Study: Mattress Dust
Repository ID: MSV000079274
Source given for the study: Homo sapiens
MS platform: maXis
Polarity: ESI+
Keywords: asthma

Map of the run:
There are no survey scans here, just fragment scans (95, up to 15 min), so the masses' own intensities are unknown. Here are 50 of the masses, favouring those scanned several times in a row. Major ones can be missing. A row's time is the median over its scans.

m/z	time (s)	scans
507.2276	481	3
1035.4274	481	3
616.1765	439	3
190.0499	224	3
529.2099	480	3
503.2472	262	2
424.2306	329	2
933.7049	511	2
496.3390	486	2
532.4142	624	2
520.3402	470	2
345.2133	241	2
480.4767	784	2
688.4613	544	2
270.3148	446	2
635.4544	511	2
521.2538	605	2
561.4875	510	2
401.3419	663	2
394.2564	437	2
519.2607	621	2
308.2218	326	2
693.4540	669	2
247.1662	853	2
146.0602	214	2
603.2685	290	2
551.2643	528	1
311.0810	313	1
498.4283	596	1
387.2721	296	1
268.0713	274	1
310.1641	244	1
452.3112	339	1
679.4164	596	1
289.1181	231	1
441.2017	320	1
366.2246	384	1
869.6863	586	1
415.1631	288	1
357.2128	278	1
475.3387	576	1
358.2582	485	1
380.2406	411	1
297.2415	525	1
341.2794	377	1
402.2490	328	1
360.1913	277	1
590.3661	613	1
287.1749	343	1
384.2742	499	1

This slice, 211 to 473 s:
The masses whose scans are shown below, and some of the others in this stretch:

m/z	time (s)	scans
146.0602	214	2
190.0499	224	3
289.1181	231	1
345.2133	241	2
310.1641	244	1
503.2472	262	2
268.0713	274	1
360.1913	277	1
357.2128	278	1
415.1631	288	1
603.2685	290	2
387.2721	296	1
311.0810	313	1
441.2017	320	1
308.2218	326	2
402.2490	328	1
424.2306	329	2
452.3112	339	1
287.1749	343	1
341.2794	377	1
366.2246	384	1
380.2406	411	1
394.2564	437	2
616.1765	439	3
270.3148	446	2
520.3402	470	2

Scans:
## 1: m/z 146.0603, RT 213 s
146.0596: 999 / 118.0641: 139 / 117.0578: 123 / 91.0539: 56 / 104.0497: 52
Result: Composition C9H8NO+; not identified further. Likely class: Quinolines and derivatives.
Peaks: 91.0539 C7H7+ loss of C2HNO; 104.0497 C7H6N+ loss of C2H2O; 117.0578 C8H7N+•; 118.0641 C8H8N+ loss of CO; 146.0596 C9H8NO+ (precursor)

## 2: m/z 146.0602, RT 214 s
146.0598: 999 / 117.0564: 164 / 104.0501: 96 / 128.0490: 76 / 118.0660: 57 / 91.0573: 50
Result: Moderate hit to 4-Hydroxyquinoline, O=c1cc[nH]c2ccccc12; C9H7NO as [M+H]+. The formula is firmer than the structure. The spectrum does not separate it from 2-Hydroxyquinoline (O=c1ccc2ccccc2[nH]1). Class: Quinolines and derivatives.
Peaks: 104.0501 C7H6N+ loss of C2H2O; 117.0564 C8H7N+•; 128.0490 C9H6N+ loss of H2O; 146.0598 C9H8NO+ (precursor)

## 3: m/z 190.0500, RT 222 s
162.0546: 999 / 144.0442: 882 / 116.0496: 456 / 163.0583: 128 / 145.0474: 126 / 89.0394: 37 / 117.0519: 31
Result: [M+H]+ of Kynurenic acid (C10H7NO3); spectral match. O=C(O)c1cc(O)c2ccccc2n1. Belongs to Organoheterocyclic compounds > Quinolines and derivatives.
Peaks: 89.0394 C7H5+ loss of C3H3NO3; 116.0496 C8H6N+ loss of C2H2O3; 144.0442 C9H6NO+ loss of CH2O2; 162.0546 C9H8NO2+ loss of CO

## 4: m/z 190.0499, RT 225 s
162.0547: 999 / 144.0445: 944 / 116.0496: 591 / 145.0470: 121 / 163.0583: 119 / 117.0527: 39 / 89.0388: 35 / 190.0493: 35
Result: [M+H]+, C10H7NO3, C(=O)(O)c1cc(O)c2ccccc2n1, Kynurenic acid [level 2]. Compound class: Quinolines and derivatives.
Peaks: 89.0388 C7H5+ loss of C3H3NO3; 116.0496 C8H6N+ loss of C2H2O3; 144.0445 C9H6NO+ loss of CH2O2; 162.0547 C9H8NO2+ loss of CO; 190.0493 C10H8NO3+ (precursor)

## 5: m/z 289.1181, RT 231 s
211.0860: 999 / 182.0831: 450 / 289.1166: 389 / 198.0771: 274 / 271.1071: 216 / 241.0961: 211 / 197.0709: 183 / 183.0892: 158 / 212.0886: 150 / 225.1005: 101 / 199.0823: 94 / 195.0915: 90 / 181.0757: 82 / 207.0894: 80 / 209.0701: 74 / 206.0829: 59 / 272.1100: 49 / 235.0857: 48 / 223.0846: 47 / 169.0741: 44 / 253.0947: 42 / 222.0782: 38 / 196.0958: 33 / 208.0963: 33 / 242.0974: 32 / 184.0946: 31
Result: Ion C15H17N2O4+, likely [M+H]+ of C15H16N2O4; structure open.
Peaks: 181.0757 C12H9N2+ loss of C3H8O4; 182.0831 C12H10N2+•; 195.0915 C13H11N2+ loss of C2H6O4; 197.0709 C12H9N2O+ loss of C3H8O3; 209.0701 C13H9N2O+; 211.0860 C13H11N2O+ loss of C2H6O3; 225.1005 C14H13N2O+ loss of CH2O2 + H2O; 235.0857 C15H11N2O+ loss of 3 H2O; 241.0961 C14H13N2O2+ loss of CH4O2; 271.1071 C15H15N2O3+ loss of H2O; 289.1166 C15H17N2O4+ (precursor)
Ranked candidates for C15H16N2O4 [M+H]+: OCC(O)C(O)C(O)c1nccc2c1[nH]c1ccccc12 (in silico): 16%; none of these: 84%

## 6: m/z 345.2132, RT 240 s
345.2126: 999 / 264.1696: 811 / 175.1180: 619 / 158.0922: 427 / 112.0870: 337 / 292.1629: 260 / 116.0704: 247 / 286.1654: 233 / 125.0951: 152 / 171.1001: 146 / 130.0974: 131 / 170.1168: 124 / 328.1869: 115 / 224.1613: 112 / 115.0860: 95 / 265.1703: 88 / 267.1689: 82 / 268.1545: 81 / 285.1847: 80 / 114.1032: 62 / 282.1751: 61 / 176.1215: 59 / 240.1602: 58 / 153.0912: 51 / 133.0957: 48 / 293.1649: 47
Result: Ion C15H29N4O5+, likely [M+H]+ of C15H28N4O5; structure open. Likely class: Carboxylic acids and derivatives.
Peaks: 112.0870 C5H10N3+; 114.1032 C5H12N3+; 115.0860 C5H11N2O+; 116.0704 C5H10NO2+; 125.0951 C8H13O+; 130.0974 C5H12N3O+; 153.0912 C9H13O2+ loss of C6H16N4O3; 158.0922 C6H12N3O2+ loss of C9H17NO3; 170.1168 C9H16NO2+ loss of C6H13N3O3; 175.1180 C6H15N4O2+ loss of C9H14O3; 224.1613 C8H22N3O4+ loss of C7H7NO; 240.1602 C13H22NO3+ loss of C2H7N3O2; 264.1696 C14H22N3O2+; 267.1689 C14H23N2O3+ loss of CH6N2O2; 268.1545 C14H22NO4+ loss of CH7N3O; 286.1654 C14H24NO5+ loss of CH5N3; 328.1869 C15H26N3O5+ loss of NH3; 345.2126 C15H29N4O5+ (precursor)
Ranked candidates for C15H28N4O5 [M+H]+: N=C(N)NCCCC(NC(=O)CCCCCCCC(=O)O)C(=O)O (in silico): 21%; none of these: 79%

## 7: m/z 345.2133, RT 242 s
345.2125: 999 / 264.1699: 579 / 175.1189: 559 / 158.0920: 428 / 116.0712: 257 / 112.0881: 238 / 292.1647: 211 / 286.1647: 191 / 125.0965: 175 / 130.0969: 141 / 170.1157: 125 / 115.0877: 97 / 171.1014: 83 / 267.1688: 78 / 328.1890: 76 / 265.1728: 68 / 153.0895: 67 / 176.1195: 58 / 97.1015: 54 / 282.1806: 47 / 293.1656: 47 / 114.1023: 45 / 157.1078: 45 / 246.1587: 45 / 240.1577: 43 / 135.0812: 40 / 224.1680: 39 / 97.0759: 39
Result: Ion C15H29N4O5+, likely [M+H]+ of C15H28N4O5; structure open. Likely class: Carboxylic acids and derivatives.
Peaks: 97.0759 C5H9N2+; 97.1015 C7H13+; 114.1023 C5H12N3+; 116.0712 C5H10NO2+; 125.0965 C8H13O+; 130.0969 C5H12N3O+; 135.0812 C9H11O+; 153.0895 C7H11N3O+•; 157.1078 C6H13N4O+ loss of C9H16O4; 158.0920 C6H12N3O2+ loss of C9H17NO3; 171.1014 C9H15O3+ loss of C6H14N4O2; 175.1189 C6H15N4O2+ loss of C9H14O3; 246.1587 C14H20N3O+; 264.1699 C14H22N3O2+; 267.1688 C14H23N2O3+ loss of CH6N2O2; 282.1806 C14H24N3O3+ loss of CH5NO2; 286.1647 C14H24NO5+ loss of CH5N3; 292.1647 C15H22N3O3+ loss of 2 H2O + NH3; 345.2125 C15H29N4O5+ (precursor)
Ranked candidates for C15H28N4O5 [M+H]+: N=C(N)NCCCC(NC(=O)CCCCCCCC(=O)O)C(=O)O (in silico): 21%; none of these: 79%

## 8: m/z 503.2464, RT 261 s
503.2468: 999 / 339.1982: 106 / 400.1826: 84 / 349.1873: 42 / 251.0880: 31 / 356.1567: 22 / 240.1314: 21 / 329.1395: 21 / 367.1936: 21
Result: Tentative composition C23H36N4NaO7+.
Peaks: 240.1314 C9H19N3NaO3+; 329.1395 C19H21O5+; 339.1982 C14H28N4NaO4+ loss of C9H8O3; 356.1567 C17H23N3NaO4+ loss of C6H13NO3; 367.1936 C15H28N4NaO5+ loss of C8H8O2; 400.1826 C19H27N3NaO5+ loss of C4H9NO2; 503.2468 C23H36N4NaO7+ (precursor)

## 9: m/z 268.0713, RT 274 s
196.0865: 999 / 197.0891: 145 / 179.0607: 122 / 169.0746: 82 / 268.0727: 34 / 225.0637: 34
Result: Tentative composition C14H10N3O3+.
Peaks: 179.0607 C12H7N2+ loss of C2H3NO3; 196.0865 C12H10N3+ loss of C2O3; 268.0727 C14H10N3O3+ (precursor)

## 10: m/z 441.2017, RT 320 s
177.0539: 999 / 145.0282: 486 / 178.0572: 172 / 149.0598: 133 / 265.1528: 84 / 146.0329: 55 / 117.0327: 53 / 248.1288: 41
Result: Level 3: C24H28N2O6 | [M+H]+ | Diferuloyl putrescine or isomer | COc1cc(C=CC(=O)NCCCCNC(=O)C=Cc2ccc(O)c(OC)c2)ccc1O. Compound class: Phenols.
Peaks: 117.0327 C8H5O+; 145.0282 C9H5O2+; 149.0598 C9H9O2+; 177.0539 C10H9O3+; 248.1288 C14H18NO3+ loss of C10H11NO3; 265.1528 C14H21N2O3+ loss of C10H8O3

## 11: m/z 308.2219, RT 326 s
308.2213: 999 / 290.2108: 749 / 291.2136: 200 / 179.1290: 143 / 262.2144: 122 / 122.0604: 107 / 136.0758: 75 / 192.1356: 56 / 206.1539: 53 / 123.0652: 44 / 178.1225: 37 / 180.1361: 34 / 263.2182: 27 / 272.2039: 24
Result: Ion C18H30NO3+, likely [M+H]+ of C18H29NO3; structure open. This scan alone may not settle the call.
Peaks: 122.0604 C7H8NO+ loss of C11H22O2; 136.0758 C8H10NO+ loss of C10H20O2; 178.1225 C11H16NO+ loss of C7H14O2; 206.1539 C13H20NO+ loss of C5H10O2; 290.2108 C18H28NO2+ loss of H2O; 308.2213 C18H30NO3+ (precursor)
Ranked candidates for C18H29NO3 [M+H]+: 1-hydroxy-12-(5-hydroxy-6-methylpyridin-2-yl)dodecan-6-one, Cc1nc(CCCCCCC(=O)CCCCCO)ccc1O: 6%; CCCCCc1nc(CCCCCCCC(=O)O)ccc1O (in silico): 5%; none of these: 89%

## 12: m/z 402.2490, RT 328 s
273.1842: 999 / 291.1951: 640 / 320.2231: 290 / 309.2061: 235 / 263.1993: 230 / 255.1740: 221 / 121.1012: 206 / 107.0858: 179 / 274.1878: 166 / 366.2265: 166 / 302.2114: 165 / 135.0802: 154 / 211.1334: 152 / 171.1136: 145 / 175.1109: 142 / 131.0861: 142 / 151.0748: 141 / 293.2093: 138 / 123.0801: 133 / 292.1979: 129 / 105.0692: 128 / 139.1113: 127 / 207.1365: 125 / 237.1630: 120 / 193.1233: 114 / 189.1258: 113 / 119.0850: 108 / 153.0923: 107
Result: Ion C20H36NO7+, likely [M+H]+ of C20H35NO7; structure open. Likely class: Carboxylic acids and derivatives.
Peaks: 105.0692 C8H9+; 107.0858 C8H11+; 119.0850 C9H11+; 121.1012 C9H13+; 123.0801 C8H11O+; 131.0861 C10H11+; 135.0802 C9H11O+; 139.1113 C9H15O+; 151.0748 C9H11O2+; 175.1109 C12H15O+; 207.1365 C13H19O2+ loss of C7H17NO5; 211.1334 C12H19O3+ loss of C8H17NO4; 237.1630 C18H21+; 255.1740 C18H23O+; 263.1993 C17H27O2+ loss of C3H9NO5; 273.1842 C18H25O2+; 291.1951 C18H27O3+; 293.2093 C18H29O3+ loss of C2H7NO4; 302.2114 C19H28NO2+; 309.2061 C18H29O4+ loss of C2H7NO3; 320.2231 C19H30NO3+; 366.2265 C20H32NO5+ loss of 2 H2O
Ranked candidates for C20H35NO7 [M+H]+: CCC(O)C=CC1OC(C(O)CCCCCCCC(=O)NCC(=O)O)CC1O (in silico): 8%; CCC(O)C=CC(O)C1CC(O)C(CCCCCCCC(=O)NCC(=O)O)O1 (in silico): 3%; none of these: 89%

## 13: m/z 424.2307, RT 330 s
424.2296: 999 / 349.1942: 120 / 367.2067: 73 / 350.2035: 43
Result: Comes out with scan 12, and the two masses fit one molecule, C20H35NO7, as [M+H]+ there and [M+Na]+ here. So this ion is probably C20H35NNaO7+.

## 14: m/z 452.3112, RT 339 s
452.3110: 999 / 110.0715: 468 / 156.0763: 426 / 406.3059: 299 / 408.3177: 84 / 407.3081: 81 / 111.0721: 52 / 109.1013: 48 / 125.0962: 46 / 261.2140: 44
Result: Ion C24H42N3O5+, likely [M+H]+ of C24H41N3O5; structure open. Likely class: Carboxylic acids and derivatives.
Peaks: 109.1013 C8H13+; 110.0715 C5H8N3+; 125.0962 C8H13O+; 156.0763 C6H10N3O2+; 406.3059 C23H40N3O3+ loss of CH2O2; 452.3110 C24H42N3O5+ (precursor)
Ranked candidates for C24H41N3O5 [M+H]+: O=C(O)CCCCCCCCCCCCCCCCC(=O)NC(Cc1cnc[nH]1)C(=O)O (in silico): 12%; O=C(CCCCCCCC1OC1CCCCCCCCO)NC(Cc1cnc[nH]1)C(=O)O (in silico): 4%; none of these: 84%

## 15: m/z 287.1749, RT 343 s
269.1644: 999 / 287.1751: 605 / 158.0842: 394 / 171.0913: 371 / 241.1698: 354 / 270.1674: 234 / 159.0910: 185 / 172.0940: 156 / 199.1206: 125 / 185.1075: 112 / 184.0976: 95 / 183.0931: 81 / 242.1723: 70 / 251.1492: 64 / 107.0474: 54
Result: Ion C17H23N2O2+, likely [M+H]+ of C17H22N2O2; structure open.
Peaks: 158.0842 C10H10N2+•; 159.0910 C10H11N2+ loss of C7H12O2; 171.0913 C11H11N2+ loss of C6H12O2; 185.1075 C12H13N2+ loss of C5H10O2; 241.1698 C16H21N2+ loss of CH2O2; 269.1644 C17H21N2O+ loss of H2O; 287.1751 C17H23N2O2+ (precursor)

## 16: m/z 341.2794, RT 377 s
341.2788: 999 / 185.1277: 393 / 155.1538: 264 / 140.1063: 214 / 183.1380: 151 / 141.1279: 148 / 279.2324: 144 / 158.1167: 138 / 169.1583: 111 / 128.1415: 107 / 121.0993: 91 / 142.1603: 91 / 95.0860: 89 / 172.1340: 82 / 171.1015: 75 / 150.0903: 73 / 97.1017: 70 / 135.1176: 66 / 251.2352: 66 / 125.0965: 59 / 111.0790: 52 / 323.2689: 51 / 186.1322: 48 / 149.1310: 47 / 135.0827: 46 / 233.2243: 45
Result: Tentative composition C19H37N2O3+.
Peaks: 95.0860 C7H11+; 97.1017 C7H13+; 125.0965 C8H13O+; 135.1176 C10H15+; 140.1063 C8H14NO+; 141.1279 C9H17O+; 150.0903 C9H12NO+; 155.1538 C9H19N2+ loss of C10H18O3; 158.1167 C8H16NO2+ loss of C11H21NO; 169.1583 C11H21O+ loss of C8H16N2O2; 171.1015 C9H15O3+ loss of C10H22N2; 172.1340 C9H18NO2+ loss of C10H19NO; 183.1380 C11H19O2+ loss of C8H18N2O; 185.1277 C9H17N2O2+ loss of C10H20O; 251.2352 C17H31O+ loss of C2H6N2O2; 279.2324 C18H31O2+ loss of CH6N2O; 323.2689 C19H35N2O2+ loss of H2O; 341.2788 C19H37N2O3+ (precursor)

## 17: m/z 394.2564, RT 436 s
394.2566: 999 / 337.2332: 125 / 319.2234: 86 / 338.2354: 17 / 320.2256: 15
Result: Tentative composition C20H37NNaO5+.
Peaks: 319.2234 C18H32NaO3+ loss of C2H5NO2; 337.2332 C18H34NaO4+ loss of C2H3NO; 394.2566 C20H37NNaO5+ (precursor)

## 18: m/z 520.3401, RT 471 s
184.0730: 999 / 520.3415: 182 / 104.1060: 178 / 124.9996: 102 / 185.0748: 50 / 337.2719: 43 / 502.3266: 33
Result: LPC 18:2, C26H50NO7P, [M+H]+; lysophosphatidylcholine by its class-specific fragments.
Peaks: 104.1060 C5H14NO+; 124.9996 C2H6O4P+; 184.0730 C5H15NO4P+; 337.2719 C21H37O3+ loss of C5H14NO4P; 520.3415 C26H51NO7P+ (precursor)

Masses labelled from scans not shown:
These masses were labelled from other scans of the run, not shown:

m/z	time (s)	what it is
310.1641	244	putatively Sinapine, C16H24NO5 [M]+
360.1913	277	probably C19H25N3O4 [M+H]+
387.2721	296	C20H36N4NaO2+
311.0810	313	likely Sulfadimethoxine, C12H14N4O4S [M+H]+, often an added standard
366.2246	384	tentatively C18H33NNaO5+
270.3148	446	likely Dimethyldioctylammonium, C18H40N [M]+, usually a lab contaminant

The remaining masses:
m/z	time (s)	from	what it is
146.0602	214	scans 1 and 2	tentatively 4-Hydroxyquinoline or an isomer, C9H7NO [M+H]+
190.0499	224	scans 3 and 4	putatively Kynurenic acid, C10H7NO3 [M+H]+
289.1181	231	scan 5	probably C15H16N2O4 [M+H]+
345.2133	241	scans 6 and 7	probably C15H28N4O5 [M+H]+
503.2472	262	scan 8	tentatively C23H36N4NaO7+
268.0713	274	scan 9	tentatively C14H10N3O3+
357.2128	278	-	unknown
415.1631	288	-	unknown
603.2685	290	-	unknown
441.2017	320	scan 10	tentatively Diferuloyl putrescine or an isomer, C24H28N2O6 [M+H]+
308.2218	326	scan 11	probably C18H29NO3 [M+H]+
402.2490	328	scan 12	probably C20H35NO7 [M+H]+
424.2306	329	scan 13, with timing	probably [M+Na]+ of the molecule that gives 402.2490 (C20H35NO7)
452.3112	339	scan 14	probably C24H41N3O5 [M+H]+
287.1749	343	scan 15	probably C17H22N2O2 [M+H]+
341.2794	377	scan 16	tentatively C19H37N2O3+
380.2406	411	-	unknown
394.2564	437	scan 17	tentatively C20H37NNaO5+
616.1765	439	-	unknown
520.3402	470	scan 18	LPC 18:2, C26H50NO7P [M+H]+

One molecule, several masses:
- At 328 s, 2 masses probably come from one molecule, C20H35NO7: 402.2490 [M+H]+ and 424.2306 [M+Na]+.